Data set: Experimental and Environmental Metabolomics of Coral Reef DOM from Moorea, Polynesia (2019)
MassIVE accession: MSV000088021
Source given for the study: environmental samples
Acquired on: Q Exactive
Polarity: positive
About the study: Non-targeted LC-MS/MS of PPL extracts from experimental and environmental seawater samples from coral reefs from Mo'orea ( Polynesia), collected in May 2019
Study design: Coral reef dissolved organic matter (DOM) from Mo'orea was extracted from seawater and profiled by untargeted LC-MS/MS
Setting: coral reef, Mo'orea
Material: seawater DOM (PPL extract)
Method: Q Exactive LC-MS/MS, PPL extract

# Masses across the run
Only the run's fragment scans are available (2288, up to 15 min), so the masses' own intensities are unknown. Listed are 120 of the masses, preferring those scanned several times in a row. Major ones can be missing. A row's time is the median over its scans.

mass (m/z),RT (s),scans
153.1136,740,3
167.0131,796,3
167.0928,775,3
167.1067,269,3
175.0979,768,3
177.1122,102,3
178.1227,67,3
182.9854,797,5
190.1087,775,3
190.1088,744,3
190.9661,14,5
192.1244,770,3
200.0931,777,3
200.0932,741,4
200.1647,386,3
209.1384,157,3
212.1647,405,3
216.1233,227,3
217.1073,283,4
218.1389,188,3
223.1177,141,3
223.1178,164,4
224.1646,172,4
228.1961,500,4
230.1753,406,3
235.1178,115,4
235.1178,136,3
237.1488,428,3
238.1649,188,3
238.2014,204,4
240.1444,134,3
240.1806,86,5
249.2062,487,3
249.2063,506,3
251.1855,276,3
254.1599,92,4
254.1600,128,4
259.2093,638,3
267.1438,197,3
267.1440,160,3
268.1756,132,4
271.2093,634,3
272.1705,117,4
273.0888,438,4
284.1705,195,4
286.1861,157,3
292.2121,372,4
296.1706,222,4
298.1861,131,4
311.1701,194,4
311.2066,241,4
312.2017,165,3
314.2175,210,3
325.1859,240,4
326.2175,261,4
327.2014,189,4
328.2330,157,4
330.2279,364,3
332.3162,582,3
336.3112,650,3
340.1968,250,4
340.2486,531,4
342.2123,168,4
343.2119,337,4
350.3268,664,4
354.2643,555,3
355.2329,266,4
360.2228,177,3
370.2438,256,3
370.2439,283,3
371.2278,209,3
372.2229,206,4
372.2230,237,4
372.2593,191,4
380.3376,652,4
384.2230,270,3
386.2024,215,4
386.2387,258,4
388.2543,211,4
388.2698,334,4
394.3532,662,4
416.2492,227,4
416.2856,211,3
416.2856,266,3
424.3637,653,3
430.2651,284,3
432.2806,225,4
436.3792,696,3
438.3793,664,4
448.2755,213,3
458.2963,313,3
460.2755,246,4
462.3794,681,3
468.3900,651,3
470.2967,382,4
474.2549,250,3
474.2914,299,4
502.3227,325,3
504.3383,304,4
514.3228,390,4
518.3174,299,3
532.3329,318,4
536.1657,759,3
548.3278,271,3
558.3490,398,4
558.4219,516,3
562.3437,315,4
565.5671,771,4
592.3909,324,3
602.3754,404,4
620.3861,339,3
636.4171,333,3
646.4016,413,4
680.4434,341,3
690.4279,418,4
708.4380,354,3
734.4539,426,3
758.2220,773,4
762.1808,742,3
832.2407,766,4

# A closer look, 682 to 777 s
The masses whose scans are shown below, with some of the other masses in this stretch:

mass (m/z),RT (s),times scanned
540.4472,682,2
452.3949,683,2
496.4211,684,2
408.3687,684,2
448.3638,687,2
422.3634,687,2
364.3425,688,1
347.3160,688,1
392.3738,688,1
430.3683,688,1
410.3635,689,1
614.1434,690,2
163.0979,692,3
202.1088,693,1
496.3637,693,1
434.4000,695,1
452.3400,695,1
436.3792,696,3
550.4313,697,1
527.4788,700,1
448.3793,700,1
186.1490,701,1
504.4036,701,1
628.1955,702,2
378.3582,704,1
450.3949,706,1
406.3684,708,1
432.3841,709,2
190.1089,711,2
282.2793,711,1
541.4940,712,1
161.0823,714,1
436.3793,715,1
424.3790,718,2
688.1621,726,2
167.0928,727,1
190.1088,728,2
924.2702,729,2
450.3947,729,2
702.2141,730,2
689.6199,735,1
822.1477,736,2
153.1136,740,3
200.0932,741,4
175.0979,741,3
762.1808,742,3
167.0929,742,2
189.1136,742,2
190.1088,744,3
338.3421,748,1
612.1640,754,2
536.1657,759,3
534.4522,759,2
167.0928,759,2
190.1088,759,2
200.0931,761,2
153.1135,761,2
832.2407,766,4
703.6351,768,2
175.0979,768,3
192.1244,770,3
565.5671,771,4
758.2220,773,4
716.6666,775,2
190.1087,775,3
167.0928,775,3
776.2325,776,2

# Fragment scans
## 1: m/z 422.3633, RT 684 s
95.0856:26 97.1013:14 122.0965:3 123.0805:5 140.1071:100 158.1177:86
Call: Ion C26H48NO3+, likely [M+H]+ of C26H47NO3; structure open.
Fragment ions:
  m/z 95.0856 C7H11+
  m/z 97.1013 C7H13+
  m/z 123.0805 C8H11O+
  m/z 140.1071 C8H14NO+
  m/z 158.1177 C8H16NO2+

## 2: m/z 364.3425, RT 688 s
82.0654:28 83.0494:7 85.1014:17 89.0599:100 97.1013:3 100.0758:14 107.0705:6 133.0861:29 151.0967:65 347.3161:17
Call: Composition C20H46NO4+; not identified further. Likely class: Organooxygen compounds.
Fragment ions:
  m/z 83.0494 C5H7O+
  m/z 85.1014 C6H13+
  m/z 107.0705 C4H11O3+
  m/z 151.0967 C6H15O4+
  m/z 347.3161 C20H43O4+ loss of NH3

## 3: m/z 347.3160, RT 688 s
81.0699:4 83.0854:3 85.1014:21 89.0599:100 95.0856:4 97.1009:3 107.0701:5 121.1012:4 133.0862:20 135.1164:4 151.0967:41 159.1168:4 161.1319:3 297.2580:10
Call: Likely 2-[2-(2-tetradecoxyethoxy)ethoxy]ethanol, CCCCCCCCCCCCCCOCCOCCOCCO or a close isomer (C20H42O4, [M+H]+).
Fragment ions:
  m/z 85.1014 C6H13+
  m/z 107.0701 C4H11O3+
  m/z 151.0967 C6H15O4+

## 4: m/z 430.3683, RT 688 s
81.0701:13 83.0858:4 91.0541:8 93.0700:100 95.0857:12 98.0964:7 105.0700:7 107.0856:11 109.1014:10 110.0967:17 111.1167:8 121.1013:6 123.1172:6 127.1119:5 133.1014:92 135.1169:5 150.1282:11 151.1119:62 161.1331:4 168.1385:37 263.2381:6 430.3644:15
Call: Composition C28H48NO2+; not identified further.
Fragment ions:
  m/z 81.0701 C6H9+
  m/z 83.0858 C6H11+
  m/z 91.0541 C7H7+
  m/z 93.0700 C7H9+
  m/z 95.0857 C7H11+
  m/z 98.0964 C6H12N+
  m/z 105.0700 C8H9+
  m/z 107.0856 C8H11+
  m/z 109.1014 C8H13+
  m/z 110.0967 C7H12N+
  m/z 111.1167 C8H15+
  m/z 121.1013 C9H13+
  m/z 123.1172 C9H15+
  m/z 127.1119 C8H15O+
  m/z 133.1014 C10H13+
  m/z 135.1169 C10H15+
  m/z 150.1282 C10H16N+
  m/z 151.1119 C10H15O+
  m/z 161.1331 C12H17+
  m/z 168.1385 C10H18NO+
  m/z 263.2381 C18H31O+
  m/z 430.3644 C28H48NO2+ precursor

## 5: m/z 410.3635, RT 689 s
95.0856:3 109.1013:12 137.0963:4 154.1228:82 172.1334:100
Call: Ion C25H48NO3+, likely [M+H]+ of C25H47NO3; structure open.
Fragment ions:
  m/z 109.1013 C8H13+
  m/z 137.0963 C9H13O+
  m/z 154.1228 C9H16NO+
  m/z 172.1334 C9H18NO2+
Structure candidates for C25H47NO3 [M+H]+, most likely first:
  CCCCCCCCCCCCCCCC(=O)NCC1(CC(=O)O)CCCCC1 (in silico): 0.15
  2-(hexadecanoylamino)-6-methyl-5-methylideneheptanoic acid, C=C(CCC(NC(=O)CCCCCCCCCCCCCCC)C(=O)O)C(C)C: 0.05
  not listed: 0.80

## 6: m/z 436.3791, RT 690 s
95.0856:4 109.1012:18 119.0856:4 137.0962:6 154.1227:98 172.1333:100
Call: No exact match. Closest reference: FA 18:1 amide of gamma-aminobutyric acid ([M+H]+ 368.3159), shifted by +68.0626 (+C5H8). Likely C27H49NO3, observed as [M+H]+. Treat the relationship as a lead only.
Fragment ions:
  m/z 95.0856 C7H11+
  m/z 109.1012 C8H13+
  m/z 137.0962 C9H13O+
  m/z 154.1227 C9H16NO+
  m/z 172.1333 C9H18NO2+

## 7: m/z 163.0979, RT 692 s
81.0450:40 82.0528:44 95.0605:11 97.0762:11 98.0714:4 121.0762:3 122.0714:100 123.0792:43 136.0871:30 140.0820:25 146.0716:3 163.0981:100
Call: Composition C8H11N4+; not identified further.
Fragment ions:
  m/z 81.0450 C4H5N2+ loss of C4H6N2
  m/z 95.0605 C5H7N2+ loss of C3H4N2
  m/z 97.0762 C5H9N2+ loss of C3H2N2
  m/z 122.0714 C6H8N3+ loss of C2H3N
  m/z 123.0792 C6H9N3+•
  m/z 136.0871 C7H10N3+ loss of HCN
  m/z 163.0981 C8H11N4+ precursor

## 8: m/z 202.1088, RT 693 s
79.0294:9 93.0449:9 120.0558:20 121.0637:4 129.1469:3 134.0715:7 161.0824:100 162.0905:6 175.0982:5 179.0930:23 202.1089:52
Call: Composition C10H12N5+; not identified further.
Fragment ions:
  m/z 79.0294 C4H3N2+
  m/z 93.0449 C5H5N2+
  m/z 120.0558 C6H6N3+ loss of C4H6N2
  m/z 134.0715 C7H8N3+ loss of C3H4N2
  m/z 161.0824 C8H9N4+ loss of C2H3N
  m/z 175.0982 C9H11N4+ loss of HCN
  m/z 202.1089 C10H12N5+ precursor

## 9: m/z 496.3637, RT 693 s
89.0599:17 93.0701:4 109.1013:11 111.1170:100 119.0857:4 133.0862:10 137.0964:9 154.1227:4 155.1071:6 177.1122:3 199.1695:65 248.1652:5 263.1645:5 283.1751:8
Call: Tentative composition C28H50NO6+. The call may need more than this one scan.
Fragment ions:
  m/z 109.1013 C8H13+
  m/z 111.1170 C8H15+
  m/z 137.0964 C9H13O+
  m/z 155.1071 C9H15O2+
  m/z 199.1695 C12H23O2+
  m/z 248.1652 C15H22NO2+
  m/z 263.1645 C16H23O3+

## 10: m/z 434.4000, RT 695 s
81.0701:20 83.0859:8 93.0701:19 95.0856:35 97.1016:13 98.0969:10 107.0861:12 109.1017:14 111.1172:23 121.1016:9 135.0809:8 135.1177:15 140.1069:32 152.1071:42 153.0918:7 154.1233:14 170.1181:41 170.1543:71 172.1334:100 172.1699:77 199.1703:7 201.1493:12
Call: Tentative composition C28H52NO2+. Another ion of the same compound would help confirm this.
Fragment ions:
  m/z 81.0701 C6H9+
  m/z 83.0859 C6H11+
  m/z 93.0701 C7H9+
  m/z 95.0856 C7H11+
  m/z 97.1016 C7H13+
  m/z 98.0969 C6H12N+
  m/z 107.0861 C8H11+
  m/z 109.1017 C8H13+
  m/z 111.1172 C8H15+
  m/z 121.1016 C9H13+
  m/z 135.0809 C9H11O+
  m/z 135.1177 C10H15+
  m/z 140.1069 C8H14NO+
  m/z 152.1071 C9H14NO+
  m/z 153.0918 C9H13O2+
  m/z 154.1233 C9H16NO+
  m/z 170.1181 C9H16NO2+
  m/z 170.1543 C10H20NO+
  m/z 172.1334 C9H18NO2+
  m/z 172.1699 C10H22NO+
  m/z 199.1703 C12H23O2+

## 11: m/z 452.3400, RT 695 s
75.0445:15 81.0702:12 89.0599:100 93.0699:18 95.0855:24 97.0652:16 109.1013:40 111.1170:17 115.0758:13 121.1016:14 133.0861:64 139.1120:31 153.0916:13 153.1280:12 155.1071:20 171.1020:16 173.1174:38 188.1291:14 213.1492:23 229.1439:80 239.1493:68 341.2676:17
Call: Small ions: 173.1174 C9H17O3+, 171.1020 C9H15O3+, 155.1071 C9H15O2+, 153.1280 C10H17O+, 153.0916 C9H13O2+, 139.1120 C9H15O+, 133.0861 C6H13O3+, 121.1016 C9H13+, 115.0758 C6H11O2+, 111.1170 C8H15+, 109.1013 C8H13+, 97.0652 C6H9O+, 95.0855 C7H11+, 93.0699 C7H9+, 89.0599 C4H9O2+, 81.0702 C6H9+, 75.0445 C3H7O2+.

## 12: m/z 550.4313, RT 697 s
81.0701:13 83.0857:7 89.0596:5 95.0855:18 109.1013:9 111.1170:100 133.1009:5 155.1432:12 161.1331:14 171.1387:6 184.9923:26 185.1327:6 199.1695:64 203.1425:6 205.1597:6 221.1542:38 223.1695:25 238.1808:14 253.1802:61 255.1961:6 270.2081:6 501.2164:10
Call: Ranked ion formulas (unconfirmed): C29H60NO8+, score 0.54. If right, neutral C29H56O8, [M+NH4]+. If C29H60NO8+: assigned ions: 255.1961 C15H27O3+, 253.1802 C15H25O3+, 238.1808 C14H24NO2+, 223.1695 C14H23O2+, 221.1542 C14H21O2+, 205.1597 C14H21O+, 203.1425 C14H19O+, 199.1695 C12H23O2+, 185.1327 C14H17+, 171.1387 C10H19O2+, 161.1331 C12H17+, 155.1432 C10H19O+, 133.1009 C10H13+, 111.1170 C8H15+, 109.1013 C8H13+, 95.0855 C7H11+, 83.0857 C6H11+, 81.0701 C6H9+.

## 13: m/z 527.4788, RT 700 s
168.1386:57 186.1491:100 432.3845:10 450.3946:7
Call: Composition C31H63N2O4+; not identified further. Likely class: Fatty Acyls.
Fragment ions:
  m/z 168.1386 C10H18NO+
  m/z 186.1491 C10H20NO2+
  m/z 432.3845 C28H50NO2+
  m/z 450.3946 C28H52NO3+

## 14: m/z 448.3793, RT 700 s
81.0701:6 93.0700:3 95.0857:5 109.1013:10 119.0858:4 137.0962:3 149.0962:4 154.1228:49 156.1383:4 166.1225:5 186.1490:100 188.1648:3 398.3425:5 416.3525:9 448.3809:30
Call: Tentative composition C28H50NO3+.
Fragment ions:
  m/z 81.0701 C6H9+
  m/z 95.0857 C7H11+
  m/z 109.1013 C8H13+
  m/z 154.1228 C9H16NO+
  m/z 156.1383 C9H18NO+
  m/z 166.1225 C10H16NO+
  m/z 186.1490 C10H20NO2+
  m/z 398.3425 C27H44NO+
  m/z 416.3525 C27H46NO2+ loss of CH4O
  m/z 448.3809 C28H50NO3+ precursor

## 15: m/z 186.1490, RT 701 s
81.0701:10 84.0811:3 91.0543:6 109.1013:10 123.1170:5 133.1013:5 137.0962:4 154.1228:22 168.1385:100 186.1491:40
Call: Composition C10H20NO2+; not identified further.
Fragment ions:
  m/z 81.0701 C6H9+
  m/z 91.0543 C7H7+
  m/z 109.1013 C8H13+ loss of C2H7NO2
  m/z 123.1170 C9H15+ loss of CH5NO2
  m/z 133.1013 C10H13+ loss of 2 H2O + NH3
  m/z 154.1228 C9H16NO+ loss of CH4O
  m/z 168.1385 C10H18NO+ loss of H2O
  m/z 186.1491 C10H20NO2+ precursor

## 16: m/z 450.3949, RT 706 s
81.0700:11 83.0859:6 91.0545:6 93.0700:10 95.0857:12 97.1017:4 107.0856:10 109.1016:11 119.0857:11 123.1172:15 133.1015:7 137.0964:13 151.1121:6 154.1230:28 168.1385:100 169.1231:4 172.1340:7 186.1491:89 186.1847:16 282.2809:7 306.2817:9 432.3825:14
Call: Ion C28H52NO3+, likely [M+H]+ of C28H51NO3; structure open.
Fragment ions:
  m/z 81.0700 C6H9+
  m/z 83.0859 C6H11+
  m/z 91.0545 C7H7+
  m/z 93.0700 C7H9+
  m/z 95.0857 C7H11+
  m/z 97.1017 C7H13+
  m/z 107.0856 C8H11+
  m/z 109.1016 C8H13+
  m/z 119.0857 C9H11+
  m/z 123.1172 C9H15+
  m/z 133.1015 C10H13+
  m/z 137.0964 C9H13O+
  m/z 151.1121 C10H15O+
  m/z 154.1230 C9H16NO+
  m/z 168.1385 C10H18NO+
  m/z 169.1231 C10H17O2+
  m/z 172.1340 C9H18NO2+
  m/z 186.1491 C10H20NO2+
  m/z 186.1847 C11H24NO+

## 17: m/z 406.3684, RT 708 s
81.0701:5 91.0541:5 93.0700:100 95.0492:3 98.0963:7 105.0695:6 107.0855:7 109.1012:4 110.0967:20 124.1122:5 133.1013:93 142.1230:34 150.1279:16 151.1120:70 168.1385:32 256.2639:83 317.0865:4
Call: Composition C26H48NO2+; not identified further.
Fragment ions:
  m/z 81.0701 C6H9+
  m/z 91.0541 C7H7+
  m/z 93.0700 C7H9+
  m/z 98.0963 C6H12N+
  m/z 105.0695 C8H9+
  m/z 107.0855 C8H11+
  m/z 109.1012 C8H13+
  m/z 110.0967 C7H12N+
  m/z 124.1122 C8H14N+
  m/z 133.1013 C10H13+
  m/z 142.1230 C8H16NO+
  m/z 150.1279 C10H16N+
  m/z 151.1120 C10H15O+
  m/z 168.1385 C10H18NO+
  m/z 256.2639 C16H34NO+

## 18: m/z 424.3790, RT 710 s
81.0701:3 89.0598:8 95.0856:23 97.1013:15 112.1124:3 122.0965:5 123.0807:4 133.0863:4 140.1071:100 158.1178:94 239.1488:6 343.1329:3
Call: Ion C26H50NO3+, likely [M+H]+ of C26H49NO3; structure open.
Fragment ions:
  m/z 95.0856 C7H11+
  m/z 97.1013 C7H13+
  m/z 122.0965 C8H12N+
  m/z 123.0807 C8H11O+
  m/z 140.1071 C8H14NO+
  m/z 158.1178 C8H16NO2+
Structure candidates for C26H49NO3 [M+H]+, most likely first:
  4-[(octadecanoylamino)methyl]cyclohexane-1-carboxylic acid, CCCCCCCCCCCCCCCCCC(=O)NCC1CCC(C(=O)O)CC1: 0.39
  not listed: 0.61

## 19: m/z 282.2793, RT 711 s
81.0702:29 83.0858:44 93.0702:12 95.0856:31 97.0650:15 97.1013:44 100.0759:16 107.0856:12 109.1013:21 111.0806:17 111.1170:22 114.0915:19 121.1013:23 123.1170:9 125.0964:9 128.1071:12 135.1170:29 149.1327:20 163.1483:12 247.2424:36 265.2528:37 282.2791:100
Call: FA 18:1 amide, C18H35NO, [M+H]+ (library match).
Fragment ions:
  m/z 81.0702 C6H9+
  m/z 83.0858 C6H11+
  m/z 93.0702 C7H9+
  m/z 95.0856 C7H11+
  m/z 97.0650 C6H9O+
  m/z 97.1013 C7H13+
  m/z 100.0759 C5H10NO+
  m/z 107.0856 C8H11+
  m/z 109.1013 C8H13+
  m/z 111.0806 C7H11O+
  m/z 111.1170 C8H15+
  m/z 114.0915 C6H12NO+
  m/z 121.1013 C9H13+
  m/z 123.1170 C9H15+
  m/z 125.0964 C8H13O+
  m/z 128.1071 C7H14NO+
  m/z 135.1170 C10H15+
  m/z 149.1327 C11H17+
  m/z 247.2424 C18H31+ loss of H2O + NH3
  m/z 265.2528 C18H33O+ loss of NH3
  m/z 282.2791 C18H36NO+ precursor

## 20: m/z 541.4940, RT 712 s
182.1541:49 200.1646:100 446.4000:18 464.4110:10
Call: Tentative composition C32H65N2O4+.
Fragment ions:
  m/z 182.1541 C11H20NO+
  m/z 200.1646 C11H22NO2+
  m/z 446.4000 C29H52NO2+
  m/z 464.4110 C29H54NO3+

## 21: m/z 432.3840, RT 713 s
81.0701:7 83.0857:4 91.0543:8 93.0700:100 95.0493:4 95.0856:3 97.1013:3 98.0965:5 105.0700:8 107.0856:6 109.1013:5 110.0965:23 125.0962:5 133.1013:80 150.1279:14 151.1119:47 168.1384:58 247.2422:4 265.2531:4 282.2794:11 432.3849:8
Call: Appears at about the same time as scan 16, and together they fit one molecule, C28H51NO3, as [M+H]+ there and [M+H-H2O]+ here. The ion is then C28H50NO2+.
Fragment ions:
  m/z 81.0701 C6H9+
  m/z 83.0857 C6H11+
  m/z 91.0543 C7H7+
  m/z 93.0700 C7H9+
  m/z 98.0965 C6H12N+
  m/z 105.0700 C8H9+
  m/z 107.0856 C8H11+
  m/z 109.1013 C8H13+
  m/z 110.0965 C7H12N+
  m/z 125.0962 C8H13O+
  m/z 133.1013 C10H13+
  m/z 150.1279 C10H16N+
  m/z 151.1119 C10H15O+
  m/z 168.1384 C10H18NO+
  m/z 282.2794 C18H36NO+
  m/z 432.3849 C28H50NO2+ precursor

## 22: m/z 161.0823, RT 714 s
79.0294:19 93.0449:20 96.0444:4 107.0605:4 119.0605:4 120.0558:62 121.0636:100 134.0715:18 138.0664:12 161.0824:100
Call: Composition C8H9N4+; not identified further.
Fragment ions:
  m/z 79.0294 C4H3N2+ loss of C4H6N2
  m/z 93.0449 C5H5N2+ loss of C3H4N2
  m/z 120.0558 C6H6N3+ loss of C2H3N
  m/z 121.0636 C6H7N3+•
  m/z 134.0715 C7H8N3+ loss of HCN
  m/z 161.0824 C8H9N4+ precursor

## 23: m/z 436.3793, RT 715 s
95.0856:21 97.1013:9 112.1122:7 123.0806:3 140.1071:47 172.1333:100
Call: Composition C27H50NO3+; not identified further.
Fragment ions:
  m/z 95.0856 C7H11+
  m/z 97.1013 C7H13+
  m/z 112.1122 C7H14N+
  m/z 140.1071 C8H14NO+
  m/z 172.1333 C9H18NO2+

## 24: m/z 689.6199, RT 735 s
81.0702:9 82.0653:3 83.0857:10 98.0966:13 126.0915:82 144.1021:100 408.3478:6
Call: Ranked ion formulas (unconfirmed): C43H81N2O4+, score 0.80. If C43H81N2O4+: peaks explained: 408.3478 C25H46NO3+, 144.1021 C7H14NO2+, 126.0915 C7H12NO+, 98.0966 C6H12N+, 83.0857 C6H11+, 81.0702 C6H9+.

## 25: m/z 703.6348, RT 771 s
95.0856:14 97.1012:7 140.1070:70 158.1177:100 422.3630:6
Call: Ranked ion formulas (unconfirmed): C44H83N2O4+, score 0.71. If C44H83N2O4+: fragments: 422.3630 C26H48NO3+, 158.1177 C8H16NO2+, 140.1070 C8H14NO+, 97.1012 C7H13+, 95.0856 C7H11+.

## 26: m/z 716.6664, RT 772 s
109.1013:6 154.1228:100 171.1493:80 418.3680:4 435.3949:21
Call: Small ions: 171.1493 C9H19N2O+, 154.1228 C9H16NO+, 109.1013 C8H13+. Ranked ion formulas (unconfirmed): C45H86N3O3+, score 0.41.

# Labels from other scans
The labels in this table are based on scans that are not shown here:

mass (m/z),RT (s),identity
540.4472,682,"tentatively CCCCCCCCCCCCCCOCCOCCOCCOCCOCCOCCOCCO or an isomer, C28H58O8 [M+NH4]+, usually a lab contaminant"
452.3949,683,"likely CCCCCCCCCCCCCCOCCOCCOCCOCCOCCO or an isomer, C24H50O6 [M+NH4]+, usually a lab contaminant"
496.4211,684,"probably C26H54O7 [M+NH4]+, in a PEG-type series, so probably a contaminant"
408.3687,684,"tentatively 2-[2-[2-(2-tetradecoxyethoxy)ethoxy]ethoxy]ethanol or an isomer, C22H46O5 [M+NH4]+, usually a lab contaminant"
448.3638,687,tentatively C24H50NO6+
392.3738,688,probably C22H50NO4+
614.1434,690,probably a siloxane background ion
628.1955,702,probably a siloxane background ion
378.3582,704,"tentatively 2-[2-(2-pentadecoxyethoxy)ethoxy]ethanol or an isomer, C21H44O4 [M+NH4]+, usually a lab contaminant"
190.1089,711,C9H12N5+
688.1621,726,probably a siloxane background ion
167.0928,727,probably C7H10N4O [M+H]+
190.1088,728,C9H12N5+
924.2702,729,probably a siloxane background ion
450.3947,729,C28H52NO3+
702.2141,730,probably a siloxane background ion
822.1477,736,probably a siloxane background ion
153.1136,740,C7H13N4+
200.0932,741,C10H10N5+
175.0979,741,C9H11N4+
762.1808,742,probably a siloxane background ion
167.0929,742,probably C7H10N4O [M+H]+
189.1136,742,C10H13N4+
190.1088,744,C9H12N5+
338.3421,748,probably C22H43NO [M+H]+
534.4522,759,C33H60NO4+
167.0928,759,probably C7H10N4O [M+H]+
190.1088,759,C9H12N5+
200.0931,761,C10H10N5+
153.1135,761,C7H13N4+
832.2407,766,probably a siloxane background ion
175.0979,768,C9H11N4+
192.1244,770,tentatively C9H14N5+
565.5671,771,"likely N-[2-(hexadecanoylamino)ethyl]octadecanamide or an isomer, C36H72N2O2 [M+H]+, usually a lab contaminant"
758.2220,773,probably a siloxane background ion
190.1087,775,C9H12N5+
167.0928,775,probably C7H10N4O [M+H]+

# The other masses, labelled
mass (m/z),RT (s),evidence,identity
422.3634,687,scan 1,probably C26H47NO3 [M+H]+
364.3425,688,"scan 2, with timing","probably [M+NH4]+ of the molecule that gives 347.3160 (likely 2-[2-(2-tetradecoxyethoxy)ethoxy]ethanol or an isomer), usually a lab contaminant"
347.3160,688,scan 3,"likely 2-[2-(2-tetradecoxyethoxy)ethoxy]ethanol or an isomer, C20H42O4 [M+H]+, usually a lab contaminant"
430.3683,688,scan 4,C28H48NO2+
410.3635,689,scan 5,probably C25H47NO3 [M+H]+
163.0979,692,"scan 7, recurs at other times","C8H11N4+ (perhaps background, or a peak's tail)"
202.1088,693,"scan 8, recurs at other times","C10H12N5+ (perhaps background, or a peak's tail)"
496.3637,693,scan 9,tentatively C28H50NO6+
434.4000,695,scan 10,tentatively C28H52NO2+
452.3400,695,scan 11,unknown
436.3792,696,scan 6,probably C27H49NO3 [M+H]+
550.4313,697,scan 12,unknown
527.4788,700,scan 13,C31H63N2O4+
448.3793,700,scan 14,tentatively C28H50NO3+
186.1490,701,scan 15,C10H20NO2+
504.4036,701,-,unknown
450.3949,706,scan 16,probably C28H51NO3 [M+H]+
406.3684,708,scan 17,C26H48NO2+
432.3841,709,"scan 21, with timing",probably [M+H-H2O]+ of the molecule that gives 450.3949 (C28H51NO3)
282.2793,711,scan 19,"putatively FA 18:1 amide, C18H35NO [M+H]+, usually a lab contaminant"
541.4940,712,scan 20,tentatively C32H65N2O4+
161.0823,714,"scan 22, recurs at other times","C8H9N4+ (perhaps background, or a peak's tail)"
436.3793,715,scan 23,C27H50NO3+
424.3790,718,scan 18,probably C26H49NO3 [M+H]+
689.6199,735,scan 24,unknown
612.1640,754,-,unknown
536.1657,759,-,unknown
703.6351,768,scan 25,unknown
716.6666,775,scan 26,unknown
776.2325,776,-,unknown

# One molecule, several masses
- At 688 s, 2 masses probably come from one molecule, likely 2-[2-(2-tetradecoxyethoxy)ethoxy]ethanol or an isomer (C20H42O4), usually a lab contaminant: 347.3160 [M+H]+ and 364.3425 [M+NH4]+.
- At 706 s, 2 masses probably come from one molecule, C28H51NO3: 450.3949 [M+H]+ and 432.3841 [M+H-H2O]+.